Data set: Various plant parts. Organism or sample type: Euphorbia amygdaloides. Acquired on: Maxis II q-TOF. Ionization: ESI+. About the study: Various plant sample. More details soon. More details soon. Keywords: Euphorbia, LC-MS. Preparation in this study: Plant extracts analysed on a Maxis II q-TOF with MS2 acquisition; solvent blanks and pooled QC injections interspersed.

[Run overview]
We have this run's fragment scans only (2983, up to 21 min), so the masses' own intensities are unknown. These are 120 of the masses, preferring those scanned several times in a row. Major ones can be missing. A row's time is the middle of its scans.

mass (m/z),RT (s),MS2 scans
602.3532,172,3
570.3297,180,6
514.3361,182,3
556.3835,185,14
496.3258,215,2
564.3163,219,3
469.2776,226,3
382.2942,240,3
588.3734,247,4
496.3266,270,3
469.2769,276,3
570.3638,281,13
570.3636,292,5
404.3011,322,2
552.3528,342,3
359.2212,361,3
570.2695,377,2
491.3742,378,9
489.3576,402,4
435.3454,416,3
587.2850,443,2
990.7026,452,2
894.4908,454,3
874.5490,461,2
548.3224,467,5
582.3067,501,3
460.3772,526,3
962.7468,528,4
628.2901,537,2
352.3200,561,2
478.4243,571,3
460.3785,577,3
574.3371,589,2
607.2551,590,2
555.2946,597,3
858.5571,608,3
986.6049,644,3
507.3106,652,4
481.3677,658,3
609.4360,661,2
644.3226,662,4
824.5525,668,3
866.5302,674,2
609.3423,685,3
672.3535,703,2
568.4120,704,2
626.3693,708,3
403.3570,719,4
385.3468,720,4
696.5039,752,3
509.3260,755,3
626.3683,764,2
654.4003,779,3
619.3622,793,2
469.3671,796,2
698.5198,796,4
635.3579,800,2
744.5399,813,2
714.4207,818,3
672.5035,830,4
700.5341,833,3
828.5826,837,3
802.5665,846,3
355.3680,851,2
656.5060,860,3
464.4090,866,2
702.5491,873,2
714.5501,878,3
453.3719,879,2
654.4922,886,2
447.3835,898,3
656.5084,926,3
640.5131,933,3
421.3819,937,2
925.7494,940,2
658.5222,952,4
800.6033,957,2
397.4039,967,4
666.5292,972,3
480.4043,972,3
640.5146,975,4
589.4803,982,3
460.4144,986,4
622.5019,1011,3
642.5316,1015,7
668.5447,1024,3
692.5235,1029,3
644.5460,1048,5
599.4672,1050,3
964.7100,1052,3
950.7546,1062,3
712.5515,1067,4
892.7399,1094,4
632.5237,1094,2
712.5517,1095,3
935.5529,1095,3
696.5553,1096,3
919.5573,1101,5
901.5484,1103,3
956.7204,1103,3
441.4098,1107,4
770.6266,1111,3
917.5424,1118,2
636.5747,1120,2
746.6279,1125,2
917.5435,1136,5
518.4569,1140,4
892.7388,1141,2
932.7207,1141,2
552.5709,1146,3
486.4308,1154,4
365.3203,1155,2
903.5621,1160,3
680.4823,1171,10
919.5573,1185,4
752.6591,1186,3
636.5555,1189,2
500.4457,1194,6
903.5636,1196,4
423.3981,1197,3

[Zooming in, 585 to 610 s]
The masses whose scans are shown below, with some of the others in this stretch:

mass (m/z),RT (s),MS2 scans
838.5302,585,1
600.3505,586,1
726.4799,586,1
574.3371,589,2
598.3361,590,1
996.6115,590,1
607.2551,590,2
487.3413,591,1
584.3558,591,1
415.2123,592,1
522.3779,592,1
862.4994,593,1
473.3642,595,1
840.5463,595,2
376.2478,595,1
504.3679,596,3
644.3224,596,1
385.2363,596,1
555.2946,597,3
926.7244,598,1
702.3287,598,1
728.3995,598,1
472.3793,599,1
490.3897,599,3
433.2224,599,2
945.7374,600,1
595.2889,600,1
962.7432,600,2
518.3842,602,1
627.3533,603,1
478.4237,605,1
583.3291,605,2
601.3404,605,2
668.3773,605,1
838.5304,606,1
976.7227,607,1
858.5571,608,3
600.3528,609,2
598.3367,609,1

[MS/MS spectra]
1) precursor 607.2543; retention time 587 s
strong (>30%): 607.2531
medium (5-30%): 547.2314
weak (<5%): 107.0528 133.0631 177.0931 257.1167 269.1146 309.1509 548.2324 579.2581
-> Ion formula probably C35H35N4O6+.
Annotated peaks: 607.2531: precursor; 579.2581: C34H35N4O5+ loss of CO; 547.2314: C33H31N4O4+ loss of C2H4O2; 309.1509: C23H19N+•; 257.1167: C16H17O3+

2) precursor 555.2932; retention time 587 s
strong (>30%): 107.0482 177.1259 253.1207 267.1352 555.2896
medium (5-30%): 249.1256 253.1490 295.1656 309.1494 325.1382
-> Ion formula probably C32H43O8+.
Annotated peaks: 555.2896: precursor; 267.1352: C18H19O2+; 253.1207: C17H17O2+; 249.1256: C18H17O+; 177.1259: C12H17O+; 107.0482: C7H7O+

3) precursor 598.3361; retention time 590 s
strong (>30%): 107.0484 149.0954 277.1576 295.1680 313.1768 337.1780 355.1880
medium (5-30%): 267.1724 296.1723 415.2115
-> Likely formula C34H44O8 ([M+NH4]+, ion C34H48NO8+). Class: Prenol lipids.
Annotated peaks: 355.1880: C22H27O4+; 337.1780: C22H25O3+; 313.1768: C20H25O3+; 295.1680: C20H23O2+; 277.1576: C20H21O+; 267.1724: C19H23O+; 149.0954: C10H13O+; 107.0484: C7H7O+

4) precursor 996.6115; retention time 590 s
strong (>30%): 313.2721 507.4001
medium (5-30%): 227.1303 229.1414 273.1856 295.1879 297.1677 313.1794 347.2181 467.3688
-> Formula: undetermined. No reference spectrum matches.

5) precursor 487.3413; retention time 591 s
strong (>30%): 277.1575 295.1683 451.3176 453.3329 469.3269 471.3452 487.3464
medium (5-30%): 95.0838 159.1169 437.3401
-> Precursor loses 2 H2O to 451.3176. Formula: undetermined. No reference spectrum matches.

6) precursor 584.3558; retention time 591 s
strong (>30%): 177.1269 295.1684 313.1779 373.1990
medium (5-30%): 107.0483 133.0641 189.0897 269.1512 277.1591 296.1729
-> Ion formula probably C32H51NNaO7+. Another ion of the same compound would help confirm this.
Annotated peaks: 373.1990: C22H29O5+; 313.1779: C20H25O3+; 295.1684: C20H23O2+; 269.1512: C18H21O2+; 189.0897: C12H13O2+; 177.1269: C12H17O+; 133.0641: C9H9O+; 107.0483: C7H7O+

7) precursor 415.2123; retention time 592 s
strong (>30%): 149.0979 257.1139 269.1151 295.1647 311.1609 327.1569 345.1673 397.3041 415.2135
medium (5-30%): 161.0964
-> Formula: undetermined. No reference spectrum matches.

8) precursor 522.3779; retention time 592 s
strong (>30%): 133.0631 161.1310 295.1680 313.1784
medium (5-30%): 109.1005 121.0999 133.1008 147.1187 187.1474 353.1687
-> Ion formula probably C30H52NO6+.

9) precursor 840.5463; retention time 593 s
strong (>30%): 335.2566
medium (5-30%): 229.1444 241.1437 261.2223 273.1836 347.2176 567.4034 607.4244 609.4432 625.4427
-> Formula: undetermined. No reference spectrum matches.

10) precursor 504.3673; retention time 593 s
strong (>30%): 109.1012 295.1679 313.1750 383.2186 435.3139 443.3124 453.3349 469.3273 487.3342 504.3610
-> Ion formula probably C30H50NO5+.

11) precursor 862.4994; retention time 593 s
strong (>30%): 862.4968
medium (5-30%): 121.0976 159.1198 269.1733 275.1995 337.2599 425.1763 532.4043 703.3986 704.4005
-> Formula: undetermined. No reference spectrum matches.

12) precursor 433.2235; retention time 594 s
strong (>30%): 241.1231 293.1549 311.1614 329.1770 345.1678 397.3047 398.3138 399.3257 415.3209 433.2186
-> Ion formula probably C24H33O7+. A better scan would help confirm this.

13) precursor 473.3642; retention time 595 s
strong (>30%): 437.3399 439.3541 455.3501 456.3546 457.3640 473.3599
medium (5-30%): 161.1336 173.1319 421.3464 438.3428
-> Low-mass fragments fit 173.1319 C13H17+. Formula: undetermined. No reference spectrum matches.

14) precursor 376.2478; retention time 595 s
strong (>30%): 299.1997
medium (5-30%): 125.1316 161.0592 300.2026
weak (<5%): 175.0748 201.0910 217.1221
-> Likely formula C22H30O4 ([M+NH4]+, ion C22H34NO4+).
Annotated peaks: 299.1997: C20H27O2+ loss of C2H7NO2; 175.0748: C11H11O2+; 161.0592: C10H9O2+; 125.1316: C9H17+
Chance of each structure for C22H30O4 [M+NH4]+: CC(=O)OC1CC2C(C)C3=CC(=O)OC3=CC2C2(C)CCCC(C)(C)C12, p=0.12; none of these, p=0.88

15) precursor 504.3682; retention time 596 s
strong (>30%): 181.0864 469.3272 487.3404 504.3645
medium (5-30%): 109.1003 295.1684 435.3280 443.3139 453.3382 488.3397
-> Ion formula probably C30H50NO5+.
Annotated peaks: 504.3645: precursor; 487.3404: C30H47O5+ loss of NH3; 469.3272: C30H45O4+ loss of H2O + NH3; 443.3139: C28H43O4+ loss of C2H7NO; 109.1003: C8H13+

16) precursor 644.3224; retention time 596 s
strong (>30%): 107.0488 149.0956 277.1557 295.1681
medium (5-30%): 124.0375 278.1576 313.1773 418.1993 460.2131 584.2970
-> Ion formula probably C38H46NO8+. A better scan would help confirm this.
Annotated peaks: 584.2970: C36H42NO6+ loss of C2H4O2; 418.1993: C26H28NO4+; 313.1773: C20H25O3+; 295.1681: C20H23O2+; 149.0956: C10H13O+; 107.0488: C7H7O+

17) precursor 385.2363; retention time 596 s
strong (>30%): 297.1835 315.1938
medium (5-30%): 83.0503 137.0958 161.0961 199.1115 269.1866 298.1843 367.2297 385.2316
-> Likely formula C24H32O4 ([M+H]+, ion C24H33O4+).
Annotated peaks: 385.2316: precursor; 315.1938: C20H27O3+ loss of C4H6O; 297.1835: C20H25O2+ loss of C4H8O2; 199.1115: C14H15O+ loss of C10H18O3; 161.0961: C11H13O+; 137.0958: C9H13O+

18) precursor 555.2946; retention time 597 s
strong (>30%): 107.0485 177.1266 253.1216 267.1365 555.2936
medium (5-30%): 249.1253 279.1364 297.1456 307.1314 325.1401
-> Ion formula probably C32H43O8+.
Annotated peaks: 555.2936: precursor; 325.1401: C20H21O4+; 307.1314: C20H19O3+; 297.1456: C19H21O3+; 279.1364: C19H19O2+; 267.1365: C18H19O2+; 253.1216: C17H17O2+; 249.1253: C18H17O+; 177.1266: C12H17O+; 107.0485: C7H7O+

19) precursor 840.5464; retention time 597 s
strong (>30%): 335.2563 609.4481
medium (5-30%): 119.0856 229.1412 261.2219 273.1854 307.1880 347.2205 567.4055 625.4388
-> Ion formula probably C45H78NO13+.
Annotated peaks: 567.4055: C29H59O10+; 347.2205: C21H31O4+; 335.2563: C21H35O3+; 307.1880: C18H27O4+; 229.1412: C12H21O4+; 119.0856: C9H11+

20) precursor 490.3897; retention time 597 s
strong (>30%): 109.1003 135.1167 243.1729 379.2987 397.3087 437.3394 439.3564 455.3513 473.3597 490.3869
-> Ion formula probably C30H52NO4+.
Annotated peaks: 490.3869: precursor; 473.3597: C30H49O4+ loss of NH3; 455.3513: C30H47O3+ loss of H2O + NH3; 437.3394: C30H45O2+ loss of 2 H2O + NH3; 397.3087: C27H41O2+; 379.2987: C27H39O+; 243.1729: C17H23O+; 135.1167: C10H15+; 109.1003: C8H13+

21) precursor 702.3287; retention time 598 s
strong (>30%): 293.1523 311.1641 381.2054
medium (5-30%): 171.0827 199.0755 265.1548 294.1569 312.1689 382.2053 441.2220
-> Formula: undetermined. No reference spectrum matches.

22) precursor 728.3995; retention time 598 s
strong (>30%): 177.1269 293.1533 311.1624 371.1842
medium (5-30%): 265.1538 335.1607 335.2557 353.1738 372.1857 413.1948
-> Formula: undetermined. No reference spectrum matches.

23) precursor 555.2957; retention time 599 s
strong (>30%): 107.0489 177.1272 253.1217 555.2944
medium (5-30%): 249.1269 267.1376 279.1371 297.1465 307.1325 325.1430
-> Ion formula probably C32H43O8+.
Annotated peaks: 555.2944: precursor; 325.1430: C20H21O4+; 307.1325: C20H19O3+; 297.1465: C19H21O3+; 279.1371: C19H19O2+; 267.1376: C18H19O2+; 253.1217: C17H17O2+; 249.1269: C18H17O+; 177.1272: C12H17O+; 107.0489: C7H7O+

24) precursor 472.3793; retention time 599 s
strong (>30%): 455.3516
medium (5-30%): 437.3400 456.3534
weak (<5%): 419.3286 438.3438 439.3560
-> Likely formula C30H46O3 ([M+NH4]+, ion C30H50NO3+).
Annotated peaks: 455.3516: C30H47O3+ loss of NH3; 437.3400: C30H45O2+ loss of H2O + NH3

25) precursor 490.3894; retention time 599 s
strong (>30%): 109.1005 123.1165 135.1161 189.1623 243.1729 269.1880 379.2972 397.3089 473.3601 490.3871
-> Likely formula C30H48O4 ([M+NH4]+, ion C30H52NO4+).
Annotated peaks: 490.3871: precursor; 473.3601: C30H49O4+ loss of NH3; 397.3089: C27H41O2+; 379.2972: C27H39O+; 269.1880: C19H25O+; 243.1729: C17H23O+; 189.1623: C14H21+; 135.1161: C10H15+; 123.1165: C9H15+; 109.1005: C8H13+

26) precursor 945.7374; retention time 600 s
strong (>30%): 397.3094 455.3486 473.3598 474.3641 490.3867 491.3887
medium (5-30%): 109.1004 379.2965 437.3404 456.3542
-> Low-mass fragments fit 109.1004 C8H13+. Formula: undetermined. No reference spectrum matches.

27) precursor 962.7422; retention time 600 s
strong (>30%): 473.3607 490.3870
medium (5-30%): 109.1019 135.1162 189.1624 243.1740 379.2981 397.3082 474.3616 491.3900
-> Low-mass fragments fit 135.1162 C10H15+. Formula: undetermined. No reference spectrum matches.

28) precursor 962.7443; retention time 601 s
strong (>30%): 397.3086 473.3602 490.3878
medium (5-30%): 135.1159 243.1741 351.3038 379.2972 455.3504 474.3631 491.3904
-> Low-mass fragments fit 135.1159 C10H15+. Formula: undetermined. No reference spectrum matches.

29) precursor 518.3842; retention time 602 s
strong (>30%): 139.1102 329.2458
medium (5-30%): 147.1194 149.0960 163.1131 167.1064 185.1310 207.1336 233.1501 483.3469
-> Precursor loses H2O + NH3 to 483.3469. Low-mass fragments fit 167.1064 C10H15O2+, 149.0960 C10H13O+. Formula: undetermined. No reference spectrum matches.

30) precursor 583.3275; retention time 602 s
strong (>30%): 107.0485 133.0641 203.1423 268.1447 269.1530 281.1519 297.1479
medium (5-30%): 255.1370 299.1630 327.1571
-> Low-mass fragments fit 107.0485 C7H7O+. Formula: undetermined. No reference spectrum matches.

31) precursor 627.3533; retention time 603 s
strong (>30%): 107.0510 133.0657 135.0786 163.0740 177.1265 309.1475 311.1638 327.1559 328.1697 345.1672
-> Formula: undetermined. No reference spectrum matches.

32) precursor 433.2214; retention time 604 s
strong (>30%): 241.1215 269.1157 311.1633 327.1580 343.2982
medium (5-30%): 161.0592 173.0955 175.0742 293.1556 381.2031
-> Ion formula probably C24H33O7+.
Annotated peaks: 327.1580: C20H23O4+ loss of C4H10O3; 311.1633: C20H23O3+ loss of C4H10O4; 269.1157: C17H17O3+ loss of C7H16O4; 241.1215: C16H17O2+ loss of C8H16O5; 175.0742: C11H11O2+; 173.0955: C12H13O+; 161.0592: C10H9O2+
Chance of each structure for C24H32O7 [M+H]+: CCOC(=O)OC1(C(=O)CO)CCC2C3CCC4=CC(=O)C=CC4(C)C3C(O)CC21C, p=0.17; CC1(C)OC2CC3C4CCC5=CC(=O)C=CC5(C)C4C(O)CC3(C)C2(C(=O)C(O)O)O1, p=0.03; none of these, p=0.80

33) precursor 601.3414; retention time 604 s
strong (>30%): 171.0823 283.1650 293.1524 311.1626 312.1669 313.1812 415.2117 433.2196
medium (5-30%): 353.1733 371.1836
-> Formula: undetermined. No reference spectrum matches.

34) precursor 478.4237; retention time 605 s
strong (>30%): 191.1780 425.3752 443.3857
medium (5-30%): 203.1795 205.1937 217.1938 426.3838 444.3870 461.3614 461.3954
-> [M+NH4]+ of C30H52O3; a weak lead is Cabraleadiol, CC(C)(O)C1CCC(C)(C2CCC3(C)C2CCC2C4(C)CCC(O)C(C)(C)C4CCC23C)O1 or something close to it.
Annotated peaks: 461.3954: C30H53O3+ loss of NH3; 443.3857: C30H51O2+ loss of H2O + NH3; 426.3838: C30H50O+•; 425.3752: C30H49O+ loss of 2 H2O + NH3; 217.1938: C16H25+; 205.1937: C15H25+; 191.1780: C14H23+
Chance of each structure for C30H52O3 [M+NH4]+: Cabraleadiol, CC(C)(O)C1CCC(C)(C2CCC3(C)C2CCC2C4(C)CCC(O)C(C)(C)C4CCC23C)O1, p=0.14; C=C(CCC(O)C(C)(C)O)C1CCC2(C)C1CCC1C3(C)CCC(O)C(C)(C)C3CCC12C, p=0.04; Protopanaxadiol, CC(C)=CCCC(C)(O)C1CCC2(C)C1C(O)CC1C3(C)CCC(O)C(C)(C)C3CCC12C, p=0.03; none of these, p=0.79

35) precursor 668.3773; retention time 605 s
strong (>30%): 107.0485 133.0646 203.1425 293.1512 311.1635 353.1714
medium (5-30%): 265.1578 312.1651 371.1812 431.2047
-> Ion formula probably C38H54NO9+.
Annotated peaks: 431.2047: C24H31O7+; 353.1714: C22H25O4+; 311.1635: C20H23O3+; 293.1512: C20H21O2+; 265.1578: C19H21O+; 203.1425: C14H19O+; 133.0646: C9H9O+; 107.0485: C7H7O+

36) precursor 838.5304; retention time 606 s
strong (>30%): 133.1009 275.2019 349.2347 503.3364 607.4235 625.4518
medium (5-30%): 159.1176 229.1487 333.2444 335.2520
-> Ion formula probably C45H76NO13+.
Annotated peaks: 625.4518: C35H63NO8+•; 503.3364: C30H47O6+; 349.2347: C21H33O4+; 333.2444: C24H31N+•

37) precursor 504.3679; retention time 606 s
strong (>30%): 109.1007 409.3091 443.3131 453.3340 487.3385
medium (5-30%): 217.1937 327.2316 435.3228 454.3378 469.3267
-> The ion is C30H50NO5+.
Annotated peaks: 487.3385: C30H47O5+ loss of NH3; 469.3267: C30H45O4+ loss of H2O + NH3; 443.3131: C28H43O4+ loss of C2H7NO; 409.3091: C28H41O2+; 327.2316: C22H31O2+ loss of C8H19NO3; 217.1937: C16H25+; 109.1007: C8H13+

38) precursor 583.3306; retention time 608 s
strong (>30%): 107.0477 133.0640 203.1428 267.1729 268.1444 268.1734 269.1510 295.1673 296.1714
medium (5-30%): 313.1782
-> Formula: undetermined. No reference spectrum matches.

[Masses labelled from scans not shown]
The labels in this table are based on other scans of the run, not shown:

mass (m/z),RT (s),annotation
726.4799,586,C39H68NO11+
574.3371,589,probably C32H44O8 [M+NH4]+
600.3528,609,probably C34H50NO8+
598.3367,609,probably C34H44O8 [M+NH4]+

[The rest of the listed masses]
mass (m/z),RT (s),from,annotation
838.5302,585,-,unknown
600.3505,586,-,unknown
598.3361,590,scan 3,probably C34H44O8 [M+NH4]+
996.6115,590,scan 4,unknown
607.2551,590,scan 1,tentatively C35H35N4O6+
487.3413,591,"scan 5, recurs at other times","unknown (perhaps background, or a peak's tail)"
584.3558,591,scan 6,tentatively C32H51NNaO7+
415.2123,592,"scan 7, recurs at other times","unknown (perhaps background, or a peak's tail)"
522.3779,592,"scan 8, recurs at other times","tentatively C30H52NO6+ (perhaps background, or a peak's tail)"
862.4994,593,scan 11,unknown
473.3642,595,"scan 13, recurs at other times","unknown (perhaps background, or a peak's tail)"
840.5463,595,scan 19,tentatively C45H78NO13+
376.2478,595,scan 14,probably C22H30O4 [M+NH4]+
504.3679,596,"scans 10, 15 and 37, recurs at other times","tentatively C30H50NO5+ (perhaps background, or a peak's tail)"
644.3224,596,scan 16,tentatively C38H46NO8+
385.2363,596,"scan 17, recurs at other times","probably C24H32O4 [M+H]+ (perhaps background, or a peak's tail)"
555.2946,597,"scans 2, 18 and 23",tentatively C32H43O8+
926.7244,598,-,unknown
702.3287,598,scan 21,unknown
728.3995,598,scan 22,unknown
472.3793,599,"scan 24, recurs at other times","probably C30H46O3 [M+NH4]+ (perhaps background, or a peak's tail)"
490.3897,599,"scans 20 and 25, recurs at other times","probably C30H48O4 [M+NH4]+ (perhaps background, or a peak's tail)"
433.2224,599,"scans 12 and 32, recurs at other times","tentatively C24H33O7+ (perhaps background, or a peak's tail)"
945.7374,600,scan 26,unknown
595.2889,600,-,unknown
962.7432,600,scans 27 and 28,unknown
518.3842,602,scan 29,unknown
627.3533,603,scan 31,unknown
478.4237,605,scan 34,"tentatively Cabraleadiol or an isomer, C30H52O3 [M+NH4]+"
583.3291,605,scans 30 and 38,unknown
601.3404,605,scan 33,unknown
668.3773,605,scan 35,tentatively C38H54NO9+
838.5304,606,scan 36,tentatively C45H76NO13+
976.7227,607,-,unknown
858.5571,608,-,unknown